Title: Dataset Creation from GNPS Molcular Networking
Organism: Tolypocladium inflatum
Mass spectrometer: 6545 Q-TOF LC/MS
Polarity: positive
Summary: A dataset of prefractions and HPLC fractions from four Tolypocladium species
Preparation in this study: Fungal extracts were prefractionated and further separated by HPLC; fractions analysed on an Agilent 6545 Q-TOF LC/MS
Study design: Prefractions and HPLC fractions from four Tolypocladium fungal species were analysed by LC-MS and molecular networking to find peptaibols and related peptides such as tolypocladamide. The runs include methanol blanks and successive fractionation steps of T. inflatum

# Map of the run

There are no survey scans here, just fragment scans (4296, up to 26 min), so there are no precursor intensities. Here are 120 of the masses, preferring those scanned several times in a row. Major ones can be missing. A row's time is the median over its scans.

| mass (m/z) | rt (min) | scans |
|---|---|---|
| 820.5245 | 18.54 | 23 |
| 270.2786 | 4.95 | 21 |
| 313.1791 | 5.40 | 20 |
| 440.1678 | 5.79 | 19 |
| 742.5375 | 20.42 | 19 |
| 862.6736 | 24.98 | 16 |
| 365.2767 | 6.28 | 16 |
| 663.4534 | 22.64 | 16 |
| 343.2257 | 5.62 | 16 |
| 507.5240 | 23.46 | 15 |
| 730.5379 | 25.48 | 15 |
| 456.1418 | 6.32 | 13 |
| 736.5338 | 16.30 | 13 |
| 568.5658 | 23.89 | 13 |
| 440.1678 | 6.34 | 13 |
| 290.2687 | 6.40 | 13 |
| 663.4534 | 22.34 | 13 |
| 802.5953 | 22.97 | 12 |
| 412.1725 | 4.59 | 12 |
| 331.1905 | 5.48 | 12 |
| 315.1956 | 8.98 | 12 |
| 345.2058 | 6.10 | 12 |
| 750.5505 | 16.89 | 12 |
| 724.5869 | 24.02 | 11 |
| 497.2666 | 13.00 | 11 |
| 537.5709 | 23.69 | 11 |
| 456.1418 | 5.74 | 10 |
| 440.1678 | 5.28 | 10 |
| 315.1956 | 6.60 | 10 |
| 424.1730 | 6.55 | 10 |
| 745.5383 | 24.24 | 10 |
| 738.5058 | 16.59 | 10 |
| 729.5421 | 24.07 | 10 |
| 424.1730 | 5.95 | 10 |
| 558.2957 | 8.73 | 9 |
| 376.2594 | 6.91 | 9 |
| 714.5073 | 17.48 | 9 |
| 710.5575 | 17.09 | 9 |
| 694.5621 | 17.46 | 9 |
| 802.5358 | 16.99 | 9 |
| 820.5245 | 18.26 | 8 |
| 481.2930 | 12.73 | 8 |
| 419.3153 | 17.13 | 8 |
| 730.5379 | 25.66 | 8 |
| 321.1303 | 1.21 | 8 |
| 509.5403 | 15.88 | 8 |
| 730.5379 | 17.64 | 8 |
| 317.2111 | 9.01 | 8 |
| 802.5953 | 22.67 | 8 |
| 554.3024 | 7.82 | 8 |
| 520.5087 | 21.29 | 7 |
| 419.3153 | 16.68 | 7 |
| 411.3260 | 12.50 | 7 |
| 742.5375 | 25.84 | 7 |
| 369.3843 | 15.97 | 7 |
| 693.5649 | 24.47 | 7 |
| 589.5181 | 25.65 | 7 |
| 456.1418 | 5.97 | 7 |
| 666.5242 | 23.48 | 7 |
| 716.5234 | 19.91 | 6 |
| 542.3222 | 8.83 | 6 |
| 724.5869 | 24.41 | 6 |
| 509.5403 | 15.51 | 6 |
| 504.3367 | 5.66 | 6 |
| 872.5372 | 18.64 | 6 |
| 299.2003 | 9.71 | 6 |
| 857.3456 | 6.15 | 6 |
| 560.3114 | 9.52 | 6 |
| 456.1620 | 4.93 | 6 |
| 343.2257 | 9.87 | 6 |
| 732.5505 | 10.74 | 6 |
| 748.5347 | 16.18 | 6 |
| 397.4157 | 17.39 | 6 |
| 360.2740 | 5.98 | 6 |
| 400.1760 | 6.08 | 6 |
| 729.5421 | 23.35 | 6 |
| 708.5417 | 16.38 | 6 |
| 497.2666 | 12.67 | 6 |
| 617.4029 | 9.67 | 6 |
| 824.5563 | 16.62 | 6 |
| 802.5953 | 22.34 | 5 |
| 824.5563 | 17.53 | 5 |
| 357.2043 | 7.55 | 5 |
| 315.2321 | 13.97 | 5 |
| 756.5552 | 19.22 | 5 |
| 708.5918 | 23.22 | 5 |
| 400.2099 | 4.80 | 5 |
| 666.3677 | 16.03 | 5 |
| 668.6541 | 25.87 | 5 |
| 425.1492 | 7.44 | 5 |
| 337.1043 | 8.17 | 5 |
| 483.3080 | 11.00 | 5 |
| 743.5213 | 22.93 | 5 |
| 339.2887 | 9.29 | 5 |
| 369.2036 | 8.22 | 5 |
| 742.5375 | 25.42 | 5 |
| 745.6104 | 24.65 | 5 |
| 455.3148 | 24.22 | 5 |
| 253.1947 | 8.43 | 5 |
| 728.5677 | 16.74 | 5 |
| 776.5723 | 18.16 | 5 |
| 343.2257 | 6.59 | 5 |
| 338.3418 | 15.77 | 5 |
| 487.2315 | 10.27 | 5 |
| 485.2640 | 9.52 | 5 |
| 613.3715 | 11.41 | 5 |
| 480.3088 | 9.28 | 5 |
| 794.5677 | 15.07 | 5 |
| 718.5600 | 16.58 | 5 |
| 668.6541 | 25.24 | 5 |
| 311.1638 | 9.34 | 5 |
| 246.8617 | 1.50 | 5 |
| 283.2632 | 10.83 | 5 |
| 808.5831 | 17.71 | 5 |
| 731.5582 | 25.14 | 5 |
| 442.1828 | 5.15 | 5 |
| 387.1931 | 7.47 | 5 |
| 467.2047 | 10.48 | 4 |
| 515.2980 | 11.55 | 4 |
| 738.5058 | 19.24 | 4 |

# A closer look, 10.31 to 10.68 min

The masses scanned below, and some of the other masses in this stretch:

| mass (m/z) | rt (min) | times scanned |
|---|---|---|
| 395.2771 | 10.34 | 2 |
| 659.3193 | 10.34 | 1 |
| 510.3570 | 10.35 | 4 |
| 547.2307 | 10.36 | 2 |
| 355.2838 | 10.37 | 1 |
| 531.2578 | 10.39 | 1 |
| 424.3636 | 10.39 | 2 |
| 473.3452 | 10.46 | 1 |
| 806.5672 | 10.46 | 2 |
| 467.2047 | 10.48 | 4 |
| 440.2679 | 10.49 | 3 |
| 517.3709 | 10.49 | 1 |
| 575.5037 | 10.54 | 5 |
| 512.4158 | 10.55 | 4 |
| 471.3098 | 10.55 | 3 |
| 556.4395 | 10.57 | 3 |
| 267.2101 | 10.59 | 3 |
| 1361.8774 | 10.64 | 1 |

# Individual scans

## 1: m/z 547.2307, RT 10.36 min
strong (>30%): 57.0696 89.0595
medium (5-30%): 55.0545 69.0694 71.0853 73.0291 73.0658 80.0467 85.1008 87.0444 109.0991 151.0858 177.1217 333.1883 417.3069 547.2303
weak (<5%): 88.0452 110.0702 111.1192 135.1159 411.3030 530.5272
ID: Low-mass fragments fit 89.0595 C4H9O2+, 87.0444 C4H7O2+, 85.1008 C6H13+, 71.0853 C5H11+, 69.0694 C5H9+, 57.0696 C4H9+, 55.0545 C4H7+. Often a marker: 89.0595 (polyethylene glycol unit); isomers are possible. No confident formula. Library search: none.

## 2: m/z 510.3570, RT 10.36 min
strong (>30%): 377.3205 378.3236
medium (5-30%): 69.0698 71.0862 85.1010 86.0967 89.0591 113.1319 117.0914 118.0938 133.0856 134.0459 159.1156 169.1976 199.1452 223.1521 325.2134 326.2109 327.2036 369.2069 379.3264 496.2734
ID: Low-mass fragments fit 134.0459 C5H4N5+, 133.0856 C6H13O3+, 117.0914 C6H13O2+, 89.0591 C4H9O2+, 86.0967 C5H12N+, 85.1010 C6H13+, 69.0698 C5H9+. No confident formula. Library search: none.

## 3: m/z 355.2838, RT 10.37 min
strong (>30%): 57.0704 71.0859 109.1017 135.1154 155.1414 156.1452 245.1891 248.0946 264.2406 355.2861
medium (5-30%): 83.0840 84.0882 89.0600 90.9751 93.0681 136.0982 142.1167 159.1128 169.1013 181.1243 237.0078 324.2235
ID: Tentative composition C21H39O4+. Some main peaks are unassigned, so the spectrum may be mixed.

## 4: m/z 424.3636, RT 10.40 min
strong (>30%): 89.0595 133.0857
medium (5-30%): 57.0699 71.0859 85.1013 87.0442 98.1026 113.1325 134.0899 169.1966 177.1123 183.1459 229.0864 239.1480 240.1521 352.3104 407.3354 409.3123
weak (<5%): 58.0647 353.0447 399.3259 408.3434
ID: [M+NH4]+ of C22H46O6; probably Laureth-5, CCCCCCCCCCCCOCCOCCOCCOCCOCCO or a near isomer. (p = 0.71).
Peak formulas, by exact mass: m/z 407.3354 C22H47O6+ (loss of NH3); m/z 239.1480 C10H23O6+; m/z 113.1325 C8H17+; m/z 87.0442 C4H7O2+; m/z 85.1013 C6H13+; m/z 71.0859 C5H11+; m/z 57.0699 C4H9+

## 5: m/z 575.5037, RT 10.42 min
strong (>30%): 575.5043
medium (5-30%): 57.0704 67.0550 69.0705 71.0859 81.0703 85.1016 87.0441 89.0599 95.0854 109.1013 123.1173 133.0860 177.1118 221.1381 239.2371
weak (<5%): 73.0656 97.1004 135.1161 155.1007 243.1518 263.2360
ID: Ion C37H67O4+, likely [M+H-H2O]+ of C37H68O5; structure open. (p = 0.82).
Peak formulas, by exact mass: m/z 575.5043 C37H67O4+ (precursor); m/z 263.2360 C18H31O+; m/z 239.2371 C16H31O+; m/z 135.1161 C10H15+; m/z 123.1173 C9H15+; m/z 109.1013 C8H13+; m/z 97.1004 C7H13+; m/z 95.0854 C7H11+; m/z 87.0441 C4H7O2+; m/z 85.1016 C6H13+; m/z 81.0703 C6H9+; m/z 73.0656 C4H9O+; m/z 71.0859 C5H11+; m/z 69.0705 C5H9+; m/z 67.0550 C5H7+; m/z 57.0704 C4H9+

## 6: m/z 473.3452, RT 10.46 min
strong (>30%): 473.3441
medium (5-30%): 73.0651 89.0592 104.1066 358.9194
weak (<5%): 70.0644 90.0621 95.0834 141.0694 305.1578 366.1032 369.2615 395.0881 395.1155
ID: Low-mass fragments fit 141.0694 C11H9+, 104.1066 C5H14NO+, 89.0592 C4H9O2+, 73.0651 C4H9O+. Often a marker: 104.1066 (choline), 89.0592 (polyethylene glycol unit); isomers are possible. No confident formula. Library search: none.

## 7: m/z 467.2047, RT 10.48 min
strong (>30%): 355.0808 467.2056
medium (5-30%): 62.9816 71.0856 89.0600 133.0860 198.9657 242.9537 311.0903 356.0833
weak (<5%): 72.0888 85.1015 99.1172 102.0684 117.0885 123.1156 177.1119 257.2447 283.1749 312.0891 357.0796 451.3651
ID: Low-mass fragments fit 133.0860 C6H13O3+, 99.1172 C7H15+, 89.0600 C4H9O2+, 85.1015 C6H13+, 71.0856 C5H11+. Often a marker: 133.0860 (polyethylene glycol unit), 89.0600 (polyethylene glycol unit); isomers are possible. No confident formula. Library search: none.

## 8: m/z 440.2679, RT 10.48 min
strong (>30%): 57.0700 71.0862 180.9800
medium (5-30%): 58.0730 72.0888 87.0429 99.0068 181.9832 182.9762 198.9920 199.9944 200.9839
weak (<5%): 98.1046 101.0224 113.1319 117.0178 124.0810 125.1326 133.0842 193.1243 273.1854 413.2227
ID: The ion is C20H42NO7S+. (p = 0.97). Likely class: Fatty Acyls. This scan alone may not settle the call.
Structure candidates for C20H38O7S [M+NH4]+, most likely first: Docusate, CCCCC(CC)COC(=O)CC(C(=O)OCC(CC)CCCC)S(=O)(=O)O (25%); 1,4-dioctoxy-1,4-dioxobutane-2-sulfonic acid, CCCCCCCCOC(=O)CC(C(=O)OCCCCCCCC)S(=O)(=O)O (5%); 4-hexadecoxy-4-oxo-2-sulfobutanoic acid, CCCCCCCCCCCCCCCCOC(=O)CC(C(=O)O)S(=O)(=O)O (3%); not listed (67%)
Peak formulas, by exact mass: m/z 180.9800 C4H5O6S+; m/z 101.0224 C4H5O3+; m/z 99.0068 C4H3O3+; m/z 71.0862 C5H11+; m/z 57.0700 C4H9+

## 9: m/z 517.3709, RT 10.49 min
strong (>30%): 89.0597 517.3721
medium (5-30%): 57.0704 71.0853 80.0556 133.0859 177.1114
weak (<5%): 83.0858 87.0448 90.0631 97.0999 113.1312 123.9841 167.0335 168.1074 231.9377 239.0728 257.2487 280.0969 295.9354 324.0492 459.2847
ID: Ion C26H54NaO8+, likely [M+Na]+ of C26H54O8; structure open. This ion alone may not settle the call. (p = 0.88).
Peak formulas, by exact mass: m/z 517.3721 C26H54NaO8+ (precursor); m/z 177.1114 C8H17O4+; m/z 133.0859 C6H13O3+; m/z 89.0597 C4H9O2+; m/z 87.0448 C4H7O2+; m/z 83.0858 C6H11+; m/z 71.0853 C5H11+; m/z 57.0704 C4H9+

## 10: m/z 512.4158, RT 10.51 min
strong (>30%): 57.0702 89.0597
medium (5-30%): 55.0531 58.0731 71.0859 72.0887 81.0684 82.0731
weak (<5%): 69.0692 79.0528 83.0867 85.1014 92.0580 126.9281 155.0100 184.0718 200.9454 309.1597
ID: Comes out with scan 9, and together they fit one molecule, C26H54O8, as [M+Na]+ there and [M+NH4]+ here. [M+NH4]+ of C26H54O8; a weak lead is Dodecylheptaglycol, CCCCCCCCCCCCOCCOCCOCCOCCOCCOCCOCCO or something close to it. (p = 0.58). Likely class: Organooxygen compounds. This scan alone may not settle the call.
Peak formulas, by exact mass: m/z 89.0597 C4H9O2+; m/z 85.1014 C6H13+; m/z 71.0859 C5H11+; m/z 57.0702 C4H9+

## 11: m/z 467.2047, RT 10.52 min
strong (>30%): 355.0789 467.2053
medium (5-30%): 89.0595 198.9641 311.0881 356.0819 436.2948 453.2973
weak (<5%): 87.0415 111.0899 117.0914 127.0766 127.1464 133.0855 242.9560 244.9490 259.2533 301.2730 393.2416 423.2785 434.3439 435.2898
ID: Low-mass fragments fit 133.0855 C6H13O3+, 117.0914 C6H13O2+, 89.0595 C4H9O2+. Often a marker: 89.0595 (polyethylene glycol unit); isomers are possible. Ranked ion formulas (unconfirmed): C20H36O10P+ 0.31. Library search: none.

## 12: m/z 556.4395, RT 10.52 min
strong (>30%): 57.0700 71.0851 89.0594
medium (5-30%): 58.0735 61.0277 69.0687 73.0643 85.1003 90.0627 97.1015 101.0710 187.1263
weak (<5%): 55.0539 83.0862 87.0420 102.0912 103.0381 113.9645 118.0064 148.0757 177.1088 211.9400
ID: [M+NH4]+ of C28H58O9; probably Octaethylene glycol monododecyl ether, CCCCCCCCCCCCOCCOCCOCCOCCOCCOCCOCCOCCO or a near isomer. (p = 0.70). Likely class: Organooxygen compounds.
Peak formulas, by exact mass: m/z 97.1015 C7H13+; m/z 89.0594 C4H9O2+; m/z 85.1003 C6H13+; m/z 83.0862 C6H11+; m/z 73.0643 C4H9O+; m/z 71.0851 C5H11+; m/z 61.0277 C2H5O2+; m/z 57.0700 C4H9+; m/z 55.0539 C4H7+

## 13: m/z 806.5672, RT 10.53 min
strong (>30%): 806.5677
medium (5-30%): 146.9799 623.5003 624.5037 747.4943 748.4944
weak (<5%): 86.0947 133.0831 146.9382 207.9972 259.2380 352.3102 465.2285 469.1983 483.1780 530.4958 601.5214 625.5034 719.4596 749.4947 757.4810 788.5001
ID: Tentative composition C44H82NNaO8P+. (p = 0.74). Likely class: Glycerophospholipids.
Peak formulas, by exact mass: m/z 806.5677 C44H82NNaO8P+ (precursor); m/z 749.4947 C40H73NNaO8P+•; m/z 747.4943 C41H73NaO8P+ (loss of C3H9N); m/z 719.4596 C39H69NaO8P+ (loss of C5H13N); m/z 207.9972 C3H8NNaO6P+

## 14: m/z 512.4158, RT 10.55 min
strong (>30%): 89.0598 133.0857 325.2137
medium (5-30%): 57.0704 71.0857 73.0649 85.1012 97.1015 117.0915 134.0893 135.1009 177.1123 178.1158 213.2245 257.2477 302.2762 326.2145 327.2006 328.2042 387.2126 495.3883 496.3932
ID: Elutes with scan 9, and together they fit one molecule, C26H54O8, as [M+Na]+ there and [M+NH4]+ here. The ion is then C26H58NO8+.
Structure candidates for C26H54O8 [M+NH4]+, most likely first: Dodecylheptaglycol, CCCCCCCCCCCCOCCOCCOCCOCCOCCOCCOCCO (48%); CCCCCCCC(CCCC)OCCOCCOCCOCCOCCOCCOCCO (4%); not listed (48%)
Peak formulas, by exact mass: m/z 495.3883 C26H55O8+ (loss of NH3); m/z 327.2006 C14H31O8+; m/z 257.2477 C16H33O2+; m/z 177.1123 C8H17O4+; m/z 135.1009 C6H15O3+; m/z 133.0857 C6H13O3+; m/z 117.0915 C6H13O2+; m/z 97.1015 C7H13+; m/z 89.0598 C4H9O2+; m/z 85.1012 C6H13+; m/z 73.0649 C4H9O+; m/z 71.0857 C5H11+; m/z 57.0704 C4H9+

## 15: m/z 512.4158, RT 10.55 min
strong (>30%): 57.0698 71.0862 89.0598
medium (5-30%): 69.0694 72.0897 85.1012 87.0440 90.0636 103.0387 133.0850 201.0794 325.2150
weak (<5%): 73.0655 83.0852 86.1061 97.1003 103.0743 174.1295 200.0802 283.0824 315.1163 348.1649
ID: Elutes with scan 9, and together they fit one molecule, C26H54O8, as [M+Na]+ there and [M+NH4]+ here. [M+NH4]+ of C26H54O8; a weak lead is Dodecylheptaglycol, CCCCCCCCCCCCOCCOCCOCCOCCOCCOCCOCCO or something close to it. (p = 0.51). Likely class: Organooxygen compounds.
Peak formulas, by exact mass: m/z 133.0850 C6H13O3+; m/z 103.0387 C4H7O3+; m/z 89.0598 C4H9O2+; m/z 87.0440 C4H7O2+; m/z 85.1012 C6H13+; m/z 71.0862 C5H11+; m/z 69.0694 C5H9+; m/z 57.0698 C4H9+

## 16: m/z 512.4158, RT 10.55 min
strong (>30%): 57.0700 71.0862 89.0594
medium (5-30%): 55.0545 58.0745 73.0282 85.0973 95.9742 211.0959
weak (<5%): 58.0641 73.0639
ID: Comes out with scan 9, and the two masses fit one molecule, C26H54O8, as [M+Na]+ there and [M+NH4]+ here. [M+NH4]+ of C26H54O8; a weak lead is Dodecylheptaglycol, CCCCCCCCCCCCOCCOCCOCCOCCOCCOCCOCCO or something close to it. (p = 0.53). Likely class: Organooxygen compounds.
Peak formulas, by exact mass: m/z 211.0959 C11H15O4+; m/z 89.0594 C4H9O2+; m/z 73.0639 C4H9O+; m/z 73.0282 C3H5O2+; m/z 71.0862 C5H11+; m/z 57.0700 C4H9+; m/z 55.0545 C4H7+

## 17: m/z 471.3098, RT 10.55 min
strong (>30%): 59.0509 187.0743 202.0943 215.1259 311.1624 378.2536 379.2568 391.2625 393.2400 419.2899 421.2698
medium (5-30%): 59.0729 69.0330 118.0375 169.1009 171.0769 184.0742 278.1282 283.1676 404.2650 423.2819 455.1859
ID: Low-mass fragments fit 171.0769 C7H11N2O3+, 169.1009 C13H13+. No confident formula. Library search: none.

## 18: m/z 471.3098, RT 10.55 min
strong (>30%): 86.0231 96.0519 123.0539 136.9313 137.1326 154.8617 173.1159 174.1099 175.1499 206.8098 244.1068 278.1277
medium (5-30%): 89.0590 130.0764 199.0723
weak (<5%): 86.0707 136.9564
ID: Low-mass fragments fit 137.1326 C10H17+, 86.0231 C3H4NO2+. No confident formula. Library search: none.

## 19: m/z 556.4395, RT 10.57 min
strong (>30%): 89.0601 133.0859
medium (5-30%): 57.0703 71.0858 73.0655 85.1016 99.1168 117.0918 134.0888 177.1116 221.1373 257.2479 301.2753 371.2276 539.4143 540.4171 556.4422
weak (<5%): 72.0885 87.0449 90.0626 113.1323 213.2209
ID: [M+NH4]+ of C28H58O9; a weak lead is Octaethylene glycol monododecyl ether, CCCCCCCCCCCCOCCOCCOCCOCCOCCOCCOCCOCCO or something close to it. (p = 0.56). Likely class: Organooxygen compounds.
Peak formulas, by exact mass: m/z 556.4422 C28H62NO9+ (precursor); m/z 539.4143 C28H59O9+ (loss of NH3); m/z 371.2276 C16H35O9+; m/z 257.2479 C16H33O2+; m/z 177.1116 C8H17O4+; m/z 133.0859 C6H13O3+; m/z 117.0918 C6H13O2+; m/z 99.1168 C7H15+; m/z 89.0601 C4H9O2+; m/z 85.1016 C6H13+; m/z 73.0655 C4H9O+; m/z 71.0858 C5H11+; m/z 57.0703 C4H9+

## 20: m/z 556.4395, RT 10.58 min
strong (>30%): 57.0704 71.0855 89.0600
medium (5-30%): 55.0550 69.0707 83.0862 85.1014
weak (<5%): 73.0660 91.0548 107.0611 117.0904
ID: [M+NH4]+ of C28H58O9; probably Octaethylene glycol monododecyl ether, CCCCCCCCCCCCOCCOCCOCCOCCOCCOCCOCCOCCO or a near isomer. (p = 0.72).
Peak formulas, by exact mass: m/z 89.0600 C4H9O2+; m/z 85.1014 C6H13+; m/z 83.0862 C6H11+; m/z 71.0855 C5H11+; m/z 69.0707 C5H9+; m/z 57.0704 C4H9+; m/z 55.0550 C4H7+

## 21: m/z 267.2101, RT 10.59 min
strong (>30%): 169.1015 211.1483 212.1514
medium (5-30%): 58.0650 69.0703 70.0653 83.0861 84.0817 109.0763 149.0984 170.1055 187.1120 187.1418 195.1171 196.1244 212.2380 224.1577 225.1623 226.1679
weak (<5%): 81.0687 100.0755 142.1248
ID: Mass differences fit C3H6 to 225.1623, C4H8 to 211.1483. Low-mass fragments fit 169.1015 C13H13+, 83.0861 C6H11+, 69.0703 C5H9+, 58.0650 C3H8N+. No confident formula. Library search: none.

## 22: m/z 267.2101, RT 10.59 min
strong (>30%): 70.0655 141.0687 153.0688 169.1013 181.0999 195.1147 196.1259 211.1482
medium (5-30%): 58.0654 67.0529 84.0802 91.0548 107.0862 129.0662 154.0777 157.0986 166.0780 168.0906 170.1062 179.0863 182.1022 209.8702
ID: Mass differences fit C4H8 to 211.1482. Low-mass fragments fit 169.1013 C13H13+, 58.0654 C3H8N+. No confident formula. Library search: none.

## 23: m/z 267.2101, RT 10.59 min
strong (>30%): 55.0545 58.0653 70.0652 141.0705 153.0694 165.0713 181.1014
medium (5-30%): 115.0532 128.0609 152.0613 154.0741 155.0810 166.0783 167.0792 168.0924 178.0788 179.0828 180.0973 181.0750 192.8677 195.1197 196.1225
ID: Low-mass fragments fit 58.0653 C3H8N+, 55.0545 C4H7+. No confident formula. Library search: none.

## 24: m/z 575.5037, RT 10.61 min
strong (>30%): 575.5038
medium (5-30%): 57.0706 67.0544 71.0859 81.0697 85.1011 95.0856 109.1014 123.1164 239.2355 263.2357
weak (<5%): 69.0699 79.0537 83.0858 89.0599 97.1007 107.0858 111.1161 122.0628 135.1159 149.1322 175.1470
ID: Ion C37H67O4+, likely [M+H-H2O]+ of C37H68O5; structure open. (p = 0.82). Likely class: Glycerolipids.
Peak formulas, by exact mass: m/z 575.5038 C37H67O4+ (precursor); m/z 149.1322 C11H17+; m/z 135.1159 C10H15+; m/z 123.1164 C9H15+; m/z 111.1161 C8H15+; m/z 109.1014 C8H13+; m/z 107.0858 C8H11+; m/z 97.1007 C7H13+; m/z 95.0856 C7H11+; m/z 85.1011 C6H13+; m/z 83.0858 C6H11+; m/z 81.0697 C6H9+; m/z 79.0537 C6H7+; m/z 71.0859 C5H11+; m/z 69.0699 C5H9+; m/z 67.0544 C5H7+; m/z 57.0706 C4H9+

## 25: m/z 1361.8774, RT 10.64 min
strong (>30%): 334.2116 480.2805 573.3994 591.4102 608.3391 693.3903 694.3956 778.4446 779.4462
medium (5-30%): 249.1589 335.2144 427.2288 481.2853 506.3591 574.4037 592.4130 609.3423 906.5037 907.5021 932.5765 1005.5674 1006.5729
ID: Tentative composition C66H117N14O16+. Some main peaks are unassigned, so the spectrum may be mixed.

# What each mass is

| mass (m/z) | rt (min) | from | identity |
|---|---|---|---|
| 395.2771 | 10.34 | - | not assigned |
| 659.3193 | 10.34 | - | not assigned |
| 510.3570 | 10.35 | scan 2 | not assigned |
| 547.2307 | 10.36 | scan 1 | not assigned |
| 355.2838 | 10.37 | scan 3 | tentatively C21H39O4+ (the spectrum may be mixed) |
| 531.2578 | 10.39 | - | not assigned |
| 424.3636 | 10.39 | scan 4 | likely Laureth-5 or an isomer, C22H46O6 [M+NH4]+, usually a lab contaminant |
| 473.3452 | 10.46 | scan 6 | not assigned |
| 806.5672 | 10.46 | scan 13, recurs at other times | tentatively C44H82NNaO8P+ (perhaps background, or a peak's tail) |
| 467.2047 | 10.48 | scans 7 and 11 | not assigned |
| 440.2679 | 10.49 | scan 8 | probably C20H42NO7S+ |
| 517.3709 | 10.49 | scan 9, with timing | probably [M+Na]+ of the molecule that gives 512.4158 (tentatively Dodecylheptaglycol or an isomer), usually a lab contaminant |
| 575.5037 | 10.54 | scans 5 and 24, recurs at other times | probably C37H68O5 [M+H-H2O]+ (perhaps background, or a peak's tail) |
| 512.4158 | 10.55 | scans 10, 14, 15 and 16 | tentatively Dodecylheptaglycol or an isomer, C26H54O8 [M+NH4]+, usually a lab contaminant |
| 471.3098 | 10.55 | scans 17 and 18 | not assigned |
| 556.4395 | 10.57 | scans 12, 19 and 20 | likely Octaethylene glycol monododecyl ether or an isomer, C28H58O9 [M+NH4]+, usually a lab contaminant |
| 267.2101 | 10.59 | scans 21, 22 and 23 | not assigned |
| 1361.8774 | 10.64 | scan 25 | tentatively C66H117N14O16+ (the spectrum may be mixed) |

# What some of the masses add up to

- At 10.55 min, 2 masses probably come from one molecule, tentatively Dodecylheptaglycol or an isomer (C26H54O8), usually a lab contaminant: 512.4158 [M+NH4]+ and 517.3709 [M+Na]+.